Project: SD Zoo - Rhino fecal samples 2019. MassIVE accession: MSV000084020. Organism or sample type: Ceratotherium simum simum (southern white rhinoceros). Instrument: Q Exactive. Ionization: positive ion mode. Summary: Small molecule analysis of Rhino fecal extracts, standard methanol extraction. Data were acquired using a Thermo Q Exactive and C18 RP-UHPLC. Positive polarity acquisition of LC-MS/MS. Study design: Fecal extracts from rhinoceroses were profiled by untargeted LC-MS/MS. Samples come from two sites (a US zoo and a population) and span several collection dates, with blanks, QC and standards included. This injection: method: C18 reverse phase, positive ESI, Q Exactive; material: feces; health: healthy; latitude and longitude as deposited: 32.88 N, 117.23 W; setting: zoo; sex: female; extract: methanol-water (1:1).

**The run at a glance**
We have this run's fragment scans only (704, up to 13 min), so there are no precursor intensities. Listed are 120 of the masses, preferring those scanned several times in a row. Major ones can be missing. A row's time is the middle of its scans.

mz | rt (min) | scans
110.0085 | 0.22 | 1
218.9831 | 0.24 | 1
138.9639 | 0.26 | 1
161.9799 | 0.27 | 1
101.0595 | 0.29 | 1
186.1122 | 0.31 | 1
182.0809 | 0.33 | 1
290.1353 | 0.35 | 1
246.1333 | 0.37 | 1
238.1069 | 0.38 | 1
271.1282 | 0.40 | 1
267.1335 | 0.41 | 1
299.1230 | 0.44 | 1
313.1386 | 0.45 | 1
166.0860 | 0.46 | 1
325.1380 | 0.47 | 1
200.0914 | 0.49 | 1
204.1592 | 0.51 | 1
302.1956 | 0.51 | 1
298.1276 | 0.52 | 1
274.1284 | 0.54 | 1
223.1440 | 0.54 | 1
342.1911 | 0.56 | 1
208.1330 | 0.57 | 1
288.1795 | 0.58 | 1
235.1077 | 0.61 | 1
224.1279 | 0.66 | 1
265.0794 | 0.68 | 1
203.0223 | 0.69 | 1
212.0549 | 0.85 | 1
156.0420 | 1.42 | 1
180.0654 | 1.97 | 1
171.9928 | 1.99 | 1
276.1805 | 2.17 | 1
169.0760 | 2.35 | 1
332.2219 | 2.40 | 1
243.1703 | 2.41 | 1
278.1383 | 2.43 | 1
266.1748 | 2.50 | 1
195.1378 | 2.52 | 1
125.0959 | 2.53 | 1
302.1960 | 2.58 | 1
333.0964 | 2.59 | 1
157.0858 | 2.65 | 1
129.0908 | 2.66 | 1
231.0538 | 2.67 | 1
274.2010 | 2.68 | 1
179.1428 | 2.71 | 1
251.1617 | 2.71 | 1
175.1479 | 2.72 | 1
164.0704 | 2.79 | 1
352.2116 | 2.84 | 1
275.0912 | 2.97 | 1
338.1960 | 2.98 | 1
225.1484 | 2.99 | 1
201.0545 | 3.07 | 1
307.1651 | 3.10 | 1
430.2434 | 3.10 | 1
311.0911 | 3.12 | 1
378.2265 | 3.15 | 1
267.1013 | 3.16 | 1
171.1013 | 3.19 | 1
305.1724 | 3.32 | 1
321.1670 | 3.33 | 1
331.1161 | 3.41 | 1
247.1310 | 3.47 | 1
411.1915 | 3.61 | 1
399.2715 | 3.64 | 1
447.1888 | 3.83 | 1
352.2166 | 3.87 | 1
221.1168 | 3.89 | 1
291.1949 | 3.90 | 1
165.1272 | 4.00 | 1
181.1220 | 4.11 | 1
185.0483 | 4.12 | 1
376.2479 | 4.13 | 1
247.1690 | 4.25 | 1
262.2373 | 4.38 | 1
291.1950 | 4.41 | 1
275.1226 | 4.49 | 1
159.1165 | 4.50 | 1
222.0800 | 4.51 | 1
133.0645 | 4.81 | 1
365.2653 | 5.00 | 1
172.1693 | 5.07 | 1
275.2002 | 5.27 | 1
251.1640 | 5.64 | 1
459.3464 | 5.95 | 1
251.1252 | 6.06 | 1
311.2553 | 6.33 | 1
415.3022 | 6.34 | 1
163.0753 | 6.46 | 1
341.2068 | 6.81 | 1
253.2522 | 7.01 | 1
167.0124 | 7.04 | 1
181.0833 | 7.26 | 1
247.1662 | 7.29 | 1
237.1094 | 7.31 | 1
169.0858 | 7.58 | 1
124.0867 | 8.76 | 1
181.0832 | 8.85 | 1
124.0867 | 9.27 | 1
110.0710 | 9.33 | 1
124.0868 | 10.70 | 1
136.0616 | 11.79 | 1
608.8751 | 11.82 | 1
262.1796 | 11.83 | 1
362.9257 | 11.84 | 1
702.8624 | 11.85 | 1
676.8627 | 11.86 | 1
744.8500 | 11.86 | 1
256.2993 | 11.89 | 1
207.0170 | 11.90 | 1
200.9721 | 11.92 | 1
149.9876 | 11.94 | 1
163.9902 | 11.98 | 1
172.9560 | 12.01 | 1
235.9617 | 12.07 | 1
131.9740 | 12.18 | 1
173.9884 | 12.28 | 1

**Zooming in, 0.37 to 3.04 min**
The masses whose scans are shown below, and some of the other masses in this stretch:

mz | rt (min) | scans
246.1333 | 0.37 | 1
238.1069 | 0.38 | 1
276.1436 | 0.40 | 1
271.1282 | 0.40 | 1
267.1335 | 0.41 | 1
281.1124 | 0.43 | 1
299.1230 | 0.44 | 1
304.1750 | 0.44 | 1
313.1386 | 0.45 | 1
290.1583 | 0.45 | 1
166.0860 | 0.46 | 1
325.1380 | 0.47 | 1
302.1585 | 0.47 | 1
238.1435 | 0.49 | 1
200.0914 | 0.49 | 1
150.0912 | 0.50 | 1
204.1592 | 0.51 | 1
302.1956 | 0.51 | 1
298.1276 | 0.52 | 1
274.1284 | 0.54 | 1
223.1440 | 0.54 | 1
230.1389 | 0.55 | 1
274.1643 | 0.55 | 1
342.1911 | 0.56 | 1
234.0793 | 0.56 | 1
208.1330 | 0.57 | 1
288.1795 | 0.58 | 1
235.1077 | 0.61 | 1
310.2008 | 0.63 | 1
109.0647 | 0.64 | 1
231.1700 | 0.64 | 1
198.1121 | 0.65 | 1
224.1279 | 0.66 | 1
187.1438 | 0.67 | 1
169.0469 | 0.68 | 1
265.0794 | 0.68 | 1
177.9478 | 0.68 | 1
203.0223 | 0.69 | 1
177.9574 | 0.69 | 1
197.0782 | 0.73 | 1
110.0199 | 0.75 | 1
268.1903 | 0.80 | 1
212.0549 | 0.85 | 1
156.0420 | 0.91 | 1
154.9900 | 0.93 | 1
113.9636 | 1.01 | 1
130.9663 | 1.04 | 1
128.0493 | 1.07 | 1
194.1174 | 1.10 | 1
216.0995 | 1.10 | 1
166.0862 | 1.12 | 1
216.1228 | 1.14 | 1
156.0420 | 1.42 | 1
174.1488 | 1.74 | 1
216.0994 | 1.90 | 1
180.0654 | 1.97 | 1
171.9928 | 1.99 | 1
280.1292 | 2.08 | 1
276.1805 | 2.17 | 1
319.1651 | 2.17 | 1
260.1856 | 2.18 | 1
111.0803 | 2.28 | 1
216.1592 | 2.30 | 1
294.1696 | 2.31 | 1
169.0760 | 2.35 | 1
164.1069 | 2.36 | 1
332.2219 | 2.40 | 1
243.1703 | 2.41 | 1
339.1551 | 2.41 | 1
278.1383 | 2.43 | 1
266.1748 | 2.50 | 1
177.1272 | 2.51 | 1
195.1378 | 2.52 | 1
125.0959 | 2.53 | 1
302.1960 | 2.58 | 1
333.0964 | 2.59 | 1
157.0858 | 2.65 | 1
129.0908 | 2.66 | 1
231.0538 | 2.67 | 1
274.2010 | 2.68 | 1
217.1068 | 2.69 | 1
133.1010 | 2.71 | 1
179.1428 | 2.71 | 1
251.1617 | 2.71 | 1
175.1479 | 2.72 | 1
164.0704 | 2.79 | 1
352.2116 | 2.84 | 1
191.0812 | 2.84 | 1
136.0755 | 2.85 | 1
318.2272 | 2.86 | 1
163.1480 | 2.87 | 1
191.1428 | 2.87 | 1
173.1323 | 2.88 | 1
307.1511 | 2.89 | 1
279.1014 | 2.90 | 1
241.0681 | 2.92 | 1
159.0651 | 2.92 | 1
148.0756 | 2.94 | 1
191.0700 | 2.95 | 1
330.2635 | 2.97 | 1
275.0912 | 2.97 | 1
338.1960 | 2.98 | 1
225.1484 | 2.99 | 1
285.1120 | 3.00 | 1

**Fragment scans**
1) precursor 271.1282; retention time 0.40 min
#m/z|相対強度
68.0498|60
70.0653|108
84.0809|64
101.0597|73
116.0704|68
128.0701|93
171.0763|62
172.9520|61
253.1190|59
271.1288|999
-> Tentative composition C12H19N2O5+. Estimated probability 0.83.
Fragment ions:
- m/z 271.1288 C12H19N2O5+ precursor
- m/z 253.1190 C12H17N2O4+ (loss of H2O)
- m/z 171.0763 C7H11N2O3+
- m/z 128.0701 C6H10NO2+
- m/z 116.0704 C5H10NO2+
- m/z 101.0597 C5H9O2+
- m/z 84.0809 C5H10N+
- m/z 70.0653 C4H8N+
- m/z 68.0498 C4H6N+

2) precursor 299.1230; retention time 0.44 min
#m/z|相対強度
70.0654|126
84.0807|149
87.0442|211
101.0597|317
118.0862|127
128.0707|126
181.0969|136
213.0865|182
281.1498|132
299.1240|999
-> Tentative composition C13H19N2O6+. Another ion of the same compound would help confirm this. Estimated probability 0.85.
Fragment ions:
- m/z 299.1240 C13H19N2O6+ precursor
- m/z 213.0865 C9H13N2O4+ (loss of C4H6O2)
- m/z 181.0969 C9H13N2O2+
- m/z 128.0707 C6H10NO2+
- m/z 118.0862 C5H12NO2+
- m/z 101.0597 C5H9O2+
- m/z 87.0442 C4H7O2+
- m/z 84.0807 C5H10N+
- m/z 70.0654 C4H8N+

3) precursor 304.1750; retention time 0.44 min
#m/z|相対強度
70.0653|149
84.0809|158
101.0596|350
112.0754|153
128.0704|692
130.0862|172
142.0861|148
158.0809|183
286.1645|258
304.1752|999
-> The ion is C14H26NO6+. Estimated probability 0.99.
Fragment ions:
- m/z 304.1752 C14H26NO6+ precursor
- m/z 286.1645 C14H24NO5+ (loss of H2O)
- m/z 158.0809 C7H12NO3+
- m/z 142.0861 C7H12NO2+
- m/z 130.0862 C6H12NO2+
- m/z 128.0704 C6H10NO2+
- m/z 112.0754 C6H10NO+
- m/z 101.0596 C5H9O2+
- m/z 84.0809 C5H10N+
- m/z 70.0653 C4H8N+

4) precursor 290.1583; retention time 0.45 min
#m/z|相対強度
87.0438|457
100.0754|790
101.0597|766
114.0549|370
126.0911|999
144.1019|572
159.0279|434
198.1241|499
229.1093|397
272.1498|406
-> Small ions: 144.1019 C7H14NO2+, 126.0911 C7H12NO+, 114.0549 C5H8NO2+, 101.0597 C5H9O2+, 100.0754 C5H10NO+, 87.0438 C4H7O2+.

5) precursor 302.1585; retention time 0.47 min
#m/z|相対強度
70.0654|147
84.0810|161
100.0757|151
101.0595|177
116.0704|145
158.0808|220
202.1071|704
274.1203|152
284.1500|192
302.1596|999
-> Small ions: 158.0808 C7H12NO3+, 116.0704 C5H10NO2+, 101.0595 C5H9O2+, 100.0757 C5H10NO+, 84.0810 C5H10N+, 70.0654 C4H8N+. Often a marker: 84.0810 (lysine or pipecolate immonium), 70.0654 (proline immonium); isomers are possible.

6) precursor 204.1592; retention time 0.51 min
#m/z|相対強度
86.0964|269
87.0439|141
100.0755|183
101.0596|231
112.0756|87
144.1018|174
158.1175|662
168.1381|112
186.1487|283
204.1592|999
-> C10H22NO3+; most likely C10H21NO3 as [M+H]+. No structure assigned. Estimated probability 0.95.
Fragment ions:
- m/z 204.1592 C10H22NO3+ precursor
- m/z 186.1487 C10H20NO2+ (loss of H2O)
- m/z 168.1381 C10H18NO+ (loss of 2 H2O)
- m/z 158.1175 C8H16NO2+ (loss of C2H6O)
- m/z 144.1018 C7H14NO2+ (loss of C3H8O)
- m/z 112.0756 C6H10NO+
- m/z 101.0596 C5H9O2+
- m/z 100.0755 C5H10NO+
- m/z 87.0439 C4H7O2+
- m/z 86.0964 C5H12N+

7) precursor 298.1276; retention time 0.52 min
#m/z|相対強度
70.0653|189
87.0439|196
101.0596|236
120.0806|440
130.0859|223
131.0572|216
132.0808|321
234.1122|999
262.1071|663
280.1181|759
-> C14H20NO6+; most likely C14H19NO6 as [M+H]+. No structure assigned. Estimated probability 0.93.
Fragment ions:
- m/z 280.1181 C14H18NO5+ (loss of H2O)
- m/z 262.1071 C14H16NO4+ (loss of 2 H2O)
- m/z 234.1122 C13H16NO3+ (loss of CH2O2 + H2O)
- m/z 132.0808 C9H10N+
- m/z 130.0859 C6H12NO2+
- m/z 120.0806 C8H10N+
- m/z 101.0596 C5H9O2+
- m/z 87.0439 C4H7O2+
- m/z 70.0653 C4H8N+
Chance of each structure for C14H19NO6 [M+H]+:
- 0.24 O=C(O)C(Cc1ccccc1)NCC1(O)OCC(O)C1O
- 0.19 O=C(O)C(Cc1ccccc1)NCC(=O)C(O)C(O)CO
- 0.57 other

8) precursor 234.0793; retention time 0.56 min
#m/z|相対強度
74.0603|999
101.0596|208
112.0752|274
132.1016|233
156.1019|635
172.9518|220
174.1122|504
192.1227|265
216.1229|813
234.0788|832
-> Tentative composition C9H16NO4S+. Estimated probability 0.51.
Fragment ions:
- m/z 234.0788 C9H16NO4S+ precursor
- m/z 174.1122 C8H16NO3+ (loss of COS)
- m/z 156.1019 C8H14NO2+ (loss of CH2O2S)
- m/z 132.1016 C6H14NO2+
- m/z 112.0752 C6H10NO+
- m/z 101.0596 C5H9O2+
- m/z 74.0603 C3H8NO+

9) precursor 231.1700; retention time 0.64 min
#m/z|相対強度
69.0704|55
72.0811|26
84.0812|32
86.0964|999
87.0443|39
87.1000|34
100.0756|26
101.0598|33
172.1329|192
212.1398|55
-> [M+H]+ of C11H22N2O3; a weak lead is H-Ile-Val-OH, CCC(C)C(N)C(=O)NC(C(=O)O)C(C)C or something close to it. Estimated probability 0.55. Class: Carboxylic acids and derivatives.
Fragment ions:
- m/z 172.1329 C9H18NO2+ (loss of C2H5NO)
- m/z 86.0964 C5H12N+
- m/z 69.0704 C5H9+
Chance of each structure for C11H22N2O3 [M+H]+:
- 0.50 H-Ile-Val-OH, CCC(C)C(N)C(=O)NC(C(=O)O)C(C)C
- 0.06 Leucylvaline, CC(C)CC(N)C(=O)NC(C(=O)O)C(C)C
- 0.44 other

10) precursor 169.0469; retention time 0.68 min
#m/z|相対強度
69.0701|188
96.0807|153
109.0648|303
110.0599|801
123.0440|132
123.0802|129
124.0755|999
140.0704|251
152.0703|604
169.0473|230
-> Tentative composition C6H10NaO4+. Much of the strong signal is not assigned to this ion.

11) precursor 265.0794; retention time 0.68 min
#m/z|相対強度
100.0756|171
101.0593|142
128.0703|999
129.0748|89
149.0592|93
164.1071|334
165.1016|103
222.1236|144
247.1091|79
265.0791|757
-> Tentative composition C10H14N2NaO5+. Another ion of the same compound would help confirm this. Estimated probability 0.78.
Fragment ions:
- m/z 265.0791 C10H14N2NaO5+ precursor
- m/z 149.0592 C9H9O2+
- m/z 128.0703 C6H10NO2+
- m/z 101.0593 C5H9O2+
- m/z 100.0756 C5H10NO+

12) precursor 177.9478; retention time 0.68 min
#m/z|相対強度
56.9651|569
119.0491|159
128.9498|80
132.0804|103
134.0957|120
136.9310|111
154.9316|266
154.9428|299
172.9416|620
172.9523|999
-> Likely inorganic or metal-containing ion. Estimated probability 0.80.

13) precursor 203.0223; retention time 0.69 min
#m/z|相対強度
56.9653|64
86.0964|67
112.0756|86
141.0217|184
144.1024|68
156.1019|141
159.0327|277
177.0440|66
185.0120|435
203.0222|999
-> Probably not a sample metabolite as such: calcium adduct ion, CaC6H11O5+. Estimated probability 0.80.

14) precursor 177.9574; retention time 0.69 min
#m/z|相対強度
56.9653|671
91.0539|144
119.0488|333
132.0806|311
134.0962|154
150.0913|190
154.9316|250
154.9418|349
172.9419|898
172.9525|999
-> Likely inorganic or metal-containing ion. A better scan would help confirm this. Estimated probability 0.78.

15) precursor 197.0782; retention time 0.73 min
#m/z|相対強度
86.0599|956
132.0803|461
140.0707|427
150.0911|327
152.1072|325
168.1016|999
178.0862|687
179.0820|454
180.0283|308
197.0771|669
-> Small ions: 140.0707 C7H10NO2+, 132.0803 C9H10N+, 86.0599 C4H8NO+.

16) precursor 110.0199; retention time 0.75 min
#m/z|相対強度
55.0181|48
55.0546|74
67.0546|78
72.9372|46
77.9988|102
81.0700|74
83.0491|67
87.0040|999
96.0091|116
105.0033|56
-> Likely inorganic or metal-containing ion. A better scan would help confirm this. Estimated probability 0.89.

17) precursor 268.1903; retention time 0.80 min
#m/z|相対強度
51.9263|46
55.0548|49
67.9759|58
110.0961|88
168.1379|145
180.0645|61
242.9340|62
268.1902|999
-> C15H26NO3+; most likely C15H25NO3 as [M+H]+. No structure assigned. Estimated probability 0.87.
Fragment ions:
- m/z 268.1902 C15H26NO3+ precursor
- m/z 168.1379 C10H18NO+
- m/z 110.0961 C7H12N+
- m/z 55.0548 C4H7+

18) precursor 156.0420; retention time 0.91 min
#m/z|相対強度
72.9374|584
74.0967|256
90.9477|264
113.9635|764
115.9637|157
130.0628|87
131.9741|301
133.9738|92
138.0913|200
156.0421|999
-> Tentative composition C8H7NNaO+. Another ion of the same compound would help confirm this. Much of the strong signal is not assigned to this ion.

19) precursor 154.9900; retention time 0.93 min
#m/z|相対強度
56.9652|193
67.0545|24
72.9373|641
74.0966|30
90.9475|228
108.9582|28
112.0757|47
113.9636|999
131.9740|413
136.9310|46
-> Likely inorganic or metal-containing ion. Estimated probability 0.80.

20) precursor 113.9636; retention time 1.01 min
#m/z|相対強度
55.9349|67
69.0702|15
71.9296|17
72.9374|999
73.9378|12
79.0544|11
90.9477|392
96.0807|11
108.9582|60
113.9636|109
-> Likely inorganic or metal-containing ion. Estimated probability 0.80.

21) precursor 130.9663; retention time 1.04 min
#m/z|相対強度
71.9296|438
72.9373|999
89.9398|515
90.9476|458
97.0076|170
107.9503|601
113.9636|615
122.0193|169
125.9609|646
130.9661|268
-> Likely inorganic or metal-containing ion. Estimated probability 0.80.

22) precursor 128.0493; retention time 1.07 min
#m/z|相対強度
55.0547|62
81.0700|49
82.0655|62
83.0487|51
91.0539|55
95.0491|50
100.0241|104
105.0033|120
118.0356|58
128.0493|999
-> Tentative composition C9H6N+. Another ion of the same compound would help confirm this.

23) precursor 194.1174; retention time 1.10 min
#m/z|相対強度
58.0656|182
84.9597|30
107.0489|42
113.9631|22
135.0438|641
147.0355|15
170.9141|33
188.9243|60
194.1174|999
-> Tentatively (4-carboxyphenyl)methyl-trimethylazanium, C[N+](C)(C)Cc1ccc(C(=O)O)cc1 (C11H16NO2, [M]+). Estimated probability 0.57.
Fragment ions:
- m/z 194.1174 C11H16NO2+ precursor
- m/z 135.0438 C8H7O2+ (loss of C3H9N)
- m/z 107.0489 C7H7O+ (loss of C4H9NO)
- m/z 58.0656 C3H8N+
Chance of each structure for C11H16NO2 [M]+:
- 0.57 (4-carboxyphenyl)methyl-trimethylazanium, C[N+](C)(C)Cc1ccc(C(=O)O)cc1
- 0.06 (3-carboxyphenyl)methyl-trimethylazanium, C[N+](C)(C)Cc1cccc(C(=O)O)c1
- 0.37 other

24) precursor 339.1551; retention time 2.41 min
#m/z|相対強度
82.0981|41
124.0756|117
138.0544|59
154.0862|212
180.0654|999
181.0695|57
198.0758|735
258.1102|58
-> Tentative composition C16H23N2O6+. Another ion of the same compound would help confirm this. Estimated probability 0.67.
Fragment ions:
- m/z 198.0758 C9H12NO4+
- m/z 180.0654 C9H10NO3+
- m/z 154.0862 C8H12NO2+
- m/z 138.0544 C7H8NO2+
- m/z 124.0756 C7H10NO+

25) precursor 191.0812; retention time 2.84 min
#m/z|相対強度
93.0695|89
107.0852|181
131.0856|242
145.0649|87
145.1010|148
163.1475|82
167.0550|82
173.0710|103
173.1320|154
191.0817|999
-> The ion is C10H11N2O2+.

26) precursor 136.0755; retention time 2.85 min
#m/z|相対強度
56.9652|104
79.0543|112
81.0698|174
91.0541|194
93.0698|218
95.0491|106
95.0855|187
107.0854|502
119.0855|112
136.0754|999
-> The ion is C8H10NO+.

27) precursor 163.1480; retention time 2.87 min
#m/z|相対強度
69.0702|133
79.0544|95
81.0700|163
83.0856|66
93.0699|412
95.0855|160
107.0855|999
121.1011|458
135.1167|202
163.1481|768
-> The ion is C12H19+. Estimated probability 1.00.
Fragment ions:
- m/z 163.1481 C12H19+ precursor
- m/z 135.1167 C10H15+ (loss of C2H4)
- m/z 121.1011 C9H13+ (loss of C3H6)
- m/z 107.0855 C8H11+ (loss of C4H8)
- m/z 95.0855 C7H11+ (loss of C5H8)
- m/z 93.0699 C7H9+ (loss of C5H10)
- m/z 83.0856 C6H11+ (loss of C6H8)
- m/z 81.0700 C6H9+ (loss of C6H10)
- m/z 79.0544 C6H7+ (loss of C6H12)
- m/z 69.0702 C5H9+ (loss of C7H10)

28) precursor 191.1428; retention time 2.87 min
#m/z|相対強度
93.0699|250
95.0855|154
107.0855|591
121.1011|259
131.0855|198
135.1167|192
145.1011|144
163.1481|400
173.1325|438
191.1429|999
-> The ion is C13H19O+. Estimated probability 1.00.
Fragment ions:
- m/z 191.1429 C13H19O+ precursor
- m/z 173.1325 C13H17+ (loss of H2O)
- m/z 163.1481 C12H19+ (loss of CO)
- m/z 145.1011 C11H13+ (loss of C2H6O)
- m/z 135.1167 C10H15+ (loss of C3H4O)
- m/z 131.0855 C10H11+ (loss of C3H8O)
- m/z 121.1011 C9H13+ (loss of C4H6O)
- m/z 107.0855 C8H11+ (loss of C5H8O)
- m/z 95.0855 C7H11+ (loss of C6H8O)
- m/z 93.0699 C7H9+ (loss of C6H10O)

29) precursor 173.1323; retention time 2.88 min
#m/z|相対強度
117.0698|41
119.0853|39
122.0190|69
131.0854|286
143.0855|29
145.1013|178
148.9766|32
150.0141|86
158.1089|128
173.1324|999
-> The ion is C13H17+. Estimated probability 1.00.
Fragment ions:
- m/z 173.1324 C13H17+ precursor
- m/z 158.1089 C12H14+•
- m/z 145.1013 C11H13+ (loss of C2H4)
- m/z 143.0855 C11H11+ (loss of C2H6)
- m/z 131.0854 C10H11+ (loss of C3H6)
- m/z 119.0853 C9H11+ (loss of C4H6)
- m/z 117.0698 C9H9+ (loss of C4H8)
Chance of each structure:
- 0.10 4,6,7-trimethyl-1,2,3,4-tetrahydronaphthalen-1-ol, Cc1cc2c(cc1C)C(O)CCC2C as [M+H-H2O]+
- 0.04 2,2,4,7-tetramethyl-1,3-dihydroinden-1-ol, Cc1ccc(C)c2c1CC(C)(C)C2O as [M+H-H2O]+
- 0.03 1,1,6-Trimethyl-1,2-dihydronaphthalene, Cc1ccc2c(c1)C=CCC2(C)C as [M+H]+
- 0.83 other

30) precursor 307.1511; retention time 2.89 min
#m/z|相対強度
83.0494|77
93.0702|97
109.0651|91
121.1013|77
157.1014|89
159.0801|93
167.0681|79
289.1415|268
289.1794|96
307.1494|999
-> Precursor loses H2O to 289.1415. Small ions: 157.1014 C12H13+, 121.1013 C9H13+, 109.0651 C7H9O+, 93.0702 C7H9+, 83.0494 C5H7O+.

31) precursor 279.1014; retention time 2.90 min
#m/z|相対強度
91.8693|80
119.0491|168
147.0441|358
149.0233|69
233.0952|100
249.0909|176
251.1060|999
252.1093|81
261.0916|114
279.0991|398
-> The ion is C18H15O3+. Estimated probability 1.00.
Fragment ions:
- m/z 279.0991 C18H15O3+ precursor
- m/z 261.0916 C18H13O2+ (loss of H2O)
- m/z 251.1060 C17H15O2+ (loss of CO)
- m/z 249.0909 C17H13O2+ (loss of CH2O)
- m/z 233.0952 C17H13O+ (loss of CH2O2)
- m/z 149.0233 C8H5O3+
- m/z 147.0441 C9H7O2+
- m/z 119.0491 C8H7O+

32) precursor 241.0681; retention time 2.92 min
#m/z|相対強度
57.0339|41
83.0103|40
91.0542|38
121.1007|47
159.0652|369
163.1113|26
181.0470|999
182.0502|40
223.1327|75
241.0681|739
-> [M+Na]+ of C9H14O6, probably triacetin, CC(=O)OCC(COC(C)=O)OC(C)=O. Estimated probability 0.89.
Fragment ions:
- m/z 241.0681 C9H14NaO6+ precursor
- m/z 181.0470 C7H10NaO4+ (loss of C2H4O2)
- m/z 159.0652 C7H11O4+ (loss of C2H3NaO2)
- m/z 57.0339 C3H5O+
Chance of each structure for C9H14O6 [M+Na]+:
- 0.89 triacetin, CC(=O)OCC(COC(C)=O)OC(C)=O
- 0.11 other

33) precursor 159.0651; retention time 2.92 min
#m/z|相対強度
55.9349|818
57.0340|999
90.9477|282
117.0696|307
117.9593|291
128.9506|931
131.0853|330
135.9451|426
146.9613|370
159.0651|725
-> Tentative composition C7H11O4+. May be an in-source fragment.

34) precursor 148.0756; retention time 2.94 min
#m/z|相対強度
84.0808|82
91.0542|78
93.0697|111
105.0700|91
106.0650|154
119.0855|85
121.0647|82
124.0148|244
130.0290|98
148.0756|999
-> The ion is C9H10NO+.

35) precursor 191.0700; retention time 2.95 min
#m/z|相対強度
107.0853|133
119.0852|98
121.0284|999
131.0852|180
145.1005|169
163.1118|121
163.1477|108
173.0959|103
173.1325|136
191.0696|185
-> Tentative composition C11H11O3+. Estimated probability 0.81.
Fragment ions:
- m/z 191.0696 C11H11O3+ precursor
- m/z 121.0284 C7H5O2+ (loss of C4H6O)
- m/z 119.0852 C9H11+ (loss of C2O3)
- m/z 107.0853 C8H11+ (loss of C3O3)

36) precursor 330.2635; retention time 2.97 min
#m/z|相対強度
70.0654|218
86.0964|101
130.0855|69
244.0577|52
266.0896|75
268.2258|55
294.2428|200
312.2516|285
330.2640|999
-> C18H36NO4+; most likely C18H35NO4 as [M+H]+. No structure assigned. Estimated probability 0.86.
Fragment ions:
- m/z 330.2640 C18H36NO4+ precursor
- m/z 294.2428 C18H32NO2+ (loss of 2 H2O)
- m/z 130.0855 C6H12NO2+
- m/z 86.0964 C5H12N+
- m/z 70.0654 C4H8N+

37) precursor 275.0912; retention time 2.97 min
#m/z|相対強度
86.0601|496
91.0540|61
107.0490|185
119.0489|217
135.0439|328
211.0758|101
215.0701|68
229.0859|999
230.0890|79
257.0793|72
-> C15H15O5+; most likely C15H14O5 as [M+H]+. No structure assigned. Estimated probability 0.98.
Fragment ions:
- m/z 229.0859 C14H13O3+ (loss of CH2O2)
- m/z 215.0701 C13H11O3+ (loss of C2H4O2)
- m/z 211.0758 C14H11O2+ (loss of CH2O2 + H2O)
- m/z 135.0439 C8H7O2+
- m/z 119.0489 C8H7O+
- m/z 107.0490 C7H7O+
- m/z 91.0540 C7H7+

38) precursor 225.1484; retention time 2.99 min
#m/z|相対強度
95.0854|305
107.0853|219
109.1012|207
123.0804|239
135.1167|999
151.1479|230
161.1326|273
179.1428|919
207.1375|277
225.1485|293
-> C13H21O3+; most likely C13H20O3 as [M+H]+. No structure assigned. Estimated probability 0.71.
Fragment ions:
- m/z 225.1485 C13H21O3+ precursor
- m/z 207.1375 C13H19O2+ (loss of H2O)
- m/z 179.1428 C12H19O+ (loss of CH2O2)
- m/z 161.1326 C12H17+ (loss of CH2O2 + H2O)
- m/z 151.1479 C11H19+ (loss of C2H2O3)
- m/z 135.1167 C10H15+ (loss of C3H6O3)
- m/z 123.0804 C8H11O+
- m/z 109.1012 C8H13+
- m/z 107.0853 C8H11+
- m/z 95.0854 C7H11+

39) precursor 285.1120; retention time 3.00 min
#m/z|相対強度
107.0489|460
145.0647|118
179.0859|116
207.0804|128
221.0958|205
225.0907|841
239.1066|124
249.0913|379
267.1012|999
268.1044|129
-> C17H17O4+; most likely C17H16O4 as [M+H]+. No structure assigned. Estimated probability 0.95.
Fragment ions:
- m/z 267.1012 C17H15O3+ (loss of H2O)
- m/z 249.0913 C17H13O2+ (loss of 2 H2O)
- m/z 239.1066 C16H15O2+ (loss of CH2O2)
- m/z 225.0907 C15H13O2+ (loss of C2H4O2)
- m/z 221.0958 C16H13O+ (loss of CH2O2 + H2O)
- m/z 207.0804 C15H11O+ (loss of C2H6O3)
- m/z 179.0859 C14H11+
- m/z 145.0647 C10H9O+
- m/z 107.0489 C7H7O+

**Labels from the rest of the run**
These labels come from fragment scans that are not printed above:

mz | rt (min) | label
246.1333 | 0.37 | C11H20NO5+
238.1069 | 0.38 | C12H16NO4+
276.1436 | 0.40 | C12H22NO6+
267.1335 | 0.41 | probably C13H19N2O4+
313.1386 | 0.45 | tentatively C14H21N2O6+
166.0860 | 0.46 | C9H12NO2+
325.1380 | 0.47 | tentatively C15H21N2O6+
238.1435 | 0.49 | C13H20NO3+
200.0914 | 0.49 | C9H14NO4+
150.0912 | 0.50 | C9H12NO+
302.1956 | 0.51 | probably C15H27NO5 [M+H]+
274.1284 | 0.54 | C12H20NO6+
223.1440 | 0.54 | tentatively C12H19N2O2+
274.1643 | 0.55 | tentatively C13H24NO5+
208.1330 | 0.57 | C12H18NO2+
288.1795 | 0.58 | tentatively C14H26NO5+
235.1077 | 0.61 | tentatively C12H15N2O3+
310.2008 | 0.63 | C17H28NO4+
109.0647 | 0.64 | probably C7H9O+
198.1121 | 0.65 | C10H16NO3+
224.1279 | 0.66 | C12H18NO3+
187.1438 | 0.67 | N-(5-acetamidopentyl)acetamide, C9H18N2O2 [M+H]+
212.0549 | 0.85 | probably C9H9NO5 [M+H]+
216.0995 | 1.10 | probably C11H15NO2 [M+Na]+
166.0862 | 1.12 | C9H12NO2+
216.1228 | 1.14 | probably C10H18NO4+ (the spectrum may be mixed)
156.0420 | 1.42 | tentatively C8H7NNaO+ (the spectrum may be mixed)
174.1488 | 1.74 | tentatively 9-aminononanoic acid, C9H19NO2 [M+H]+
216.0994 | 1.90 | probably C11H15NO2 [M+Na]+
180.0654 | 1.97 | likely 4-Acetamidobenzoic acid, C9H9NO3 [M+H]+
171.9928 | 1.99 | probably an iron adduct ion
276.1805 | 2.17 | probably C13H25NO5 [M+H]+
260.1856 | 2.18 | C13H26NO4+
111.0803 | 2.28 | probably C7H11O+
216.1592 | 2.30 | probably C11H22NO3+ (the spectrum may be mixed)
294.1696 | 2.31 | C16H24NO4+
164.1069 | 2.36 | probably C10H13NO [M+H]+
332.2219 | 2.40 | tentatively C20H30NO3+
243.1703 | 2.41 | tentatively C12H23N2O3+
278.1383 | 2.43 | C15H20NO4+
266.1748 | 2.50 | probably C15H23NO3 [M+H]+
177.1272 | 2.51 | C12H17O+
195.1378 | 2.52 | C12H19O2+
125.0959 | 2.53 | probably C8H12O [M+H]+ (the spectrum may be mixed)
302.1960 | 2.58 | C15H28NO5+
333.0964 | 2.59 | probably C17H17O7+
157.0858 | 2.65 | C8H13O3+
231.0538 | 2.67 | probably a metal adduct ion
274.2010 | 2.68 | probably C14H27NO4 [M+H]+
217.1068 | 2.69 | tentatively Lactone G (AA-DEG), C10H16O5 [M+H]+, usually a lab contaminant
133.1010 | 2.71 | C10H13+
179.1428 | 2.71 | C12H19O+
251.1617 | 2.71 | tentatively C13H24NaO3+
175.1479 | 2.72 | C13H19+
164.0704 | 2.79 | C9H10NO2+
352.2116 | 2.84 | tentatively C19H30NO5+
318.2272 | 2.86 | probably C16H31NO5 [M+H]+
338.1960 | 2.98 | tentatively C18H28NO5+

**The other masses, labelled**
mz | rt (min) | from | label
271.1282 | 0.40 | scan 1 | tentatively C12H19N2O5+
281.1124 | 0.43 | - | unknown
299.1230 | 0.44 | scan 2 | tentatively C13H19N2O6+
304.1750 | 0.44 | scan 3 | C14H26NO6+
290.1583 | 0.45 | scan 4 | unknown
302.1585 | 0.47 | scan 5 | unknown
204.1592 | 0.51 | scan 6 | probably C10H21NO3 [M+H]+
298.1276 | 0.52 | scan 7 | probably C14H19NO6 [M+H]+
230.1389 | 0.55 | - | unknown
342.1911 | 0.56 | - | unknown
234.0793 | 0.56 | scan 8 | tentatively C9H16NO4S+
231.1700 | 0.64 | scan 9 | tentatively H-Ile-Val-OH or an isomer, C11H22N2O3 [M+H]+
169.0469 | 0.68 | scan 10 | tentatively C6H10NaO4+ (the spectrum may be mixed)
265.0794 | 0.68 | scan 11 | tentatively C10H14N2NaO5+
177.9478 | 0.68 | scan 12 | probably an inorganic or metal-containing ion
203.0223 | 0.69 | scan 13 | probably a calcium adduct ion
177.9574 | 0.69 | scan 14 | probably an inorganic or metal-containing ion
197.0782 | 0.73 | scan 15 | unknown
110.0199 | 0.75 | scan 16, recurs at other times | probably an inorganic or metal-containing ion (perhaps background, or a peak's tail)
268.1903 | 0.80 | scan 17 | probably C15H25NO3 [M+H]+
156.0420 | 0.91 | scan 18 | tentatively C8H7NNaO+ (the spectrum may be mixed)
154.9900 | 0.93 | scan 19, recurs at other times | probably an inorganic or metal-containing ion (perhaps background, or a peak's tail)
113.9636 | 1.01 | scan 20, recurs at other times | probably an inorganic or metal-containing ion (perhaps background, or a peak's tail)
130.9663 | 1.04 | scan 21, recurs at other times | probably an inorganic or metal-containing ion (perhaps background, or a peak's tail)
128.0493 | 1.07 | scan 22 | tentatively C9H6N+
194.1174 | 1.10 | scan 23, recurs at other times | tentatively (4-carboxyphenyl)methyl-trimethylazanium, C11H16NO2 [M]+, usually a lab contaminant (perhaps background, or a peak's tail)
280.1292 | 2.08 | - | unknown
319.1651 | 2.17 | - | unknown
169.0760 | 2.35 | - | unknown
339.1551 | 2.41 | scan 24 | tentatively C16H23N2O6+
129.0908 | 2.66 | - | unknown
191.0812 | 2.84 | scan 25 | probably C10H11N2O2+
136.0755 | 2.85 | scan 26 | probably C8H10NO+
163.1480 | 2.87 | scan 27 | C12H19+
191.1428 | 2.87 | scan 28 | C13H19O+
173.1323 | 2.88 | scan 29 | C13H17+
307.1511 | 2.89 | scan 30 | unknown
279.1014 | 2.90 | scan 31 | C18H15O3+
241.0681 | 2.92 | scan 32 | likely triacetin, C9H14O6 [M+Na]+
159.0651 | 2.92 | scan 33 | tentatively C7H11O4+
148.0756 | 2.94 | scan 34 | probably C9H10NO+
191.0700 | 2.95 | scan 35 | tentatively C11H11O3+
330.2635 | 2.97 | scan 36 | probably C18H35NO4 [M+H]+
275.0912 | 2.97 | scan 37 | probably C15H14O5 [M+H]+
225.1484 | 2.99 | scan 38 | probably C13H20O3 [M+H]+
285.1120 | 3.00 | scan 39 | probably C17H16O4 [M+H]+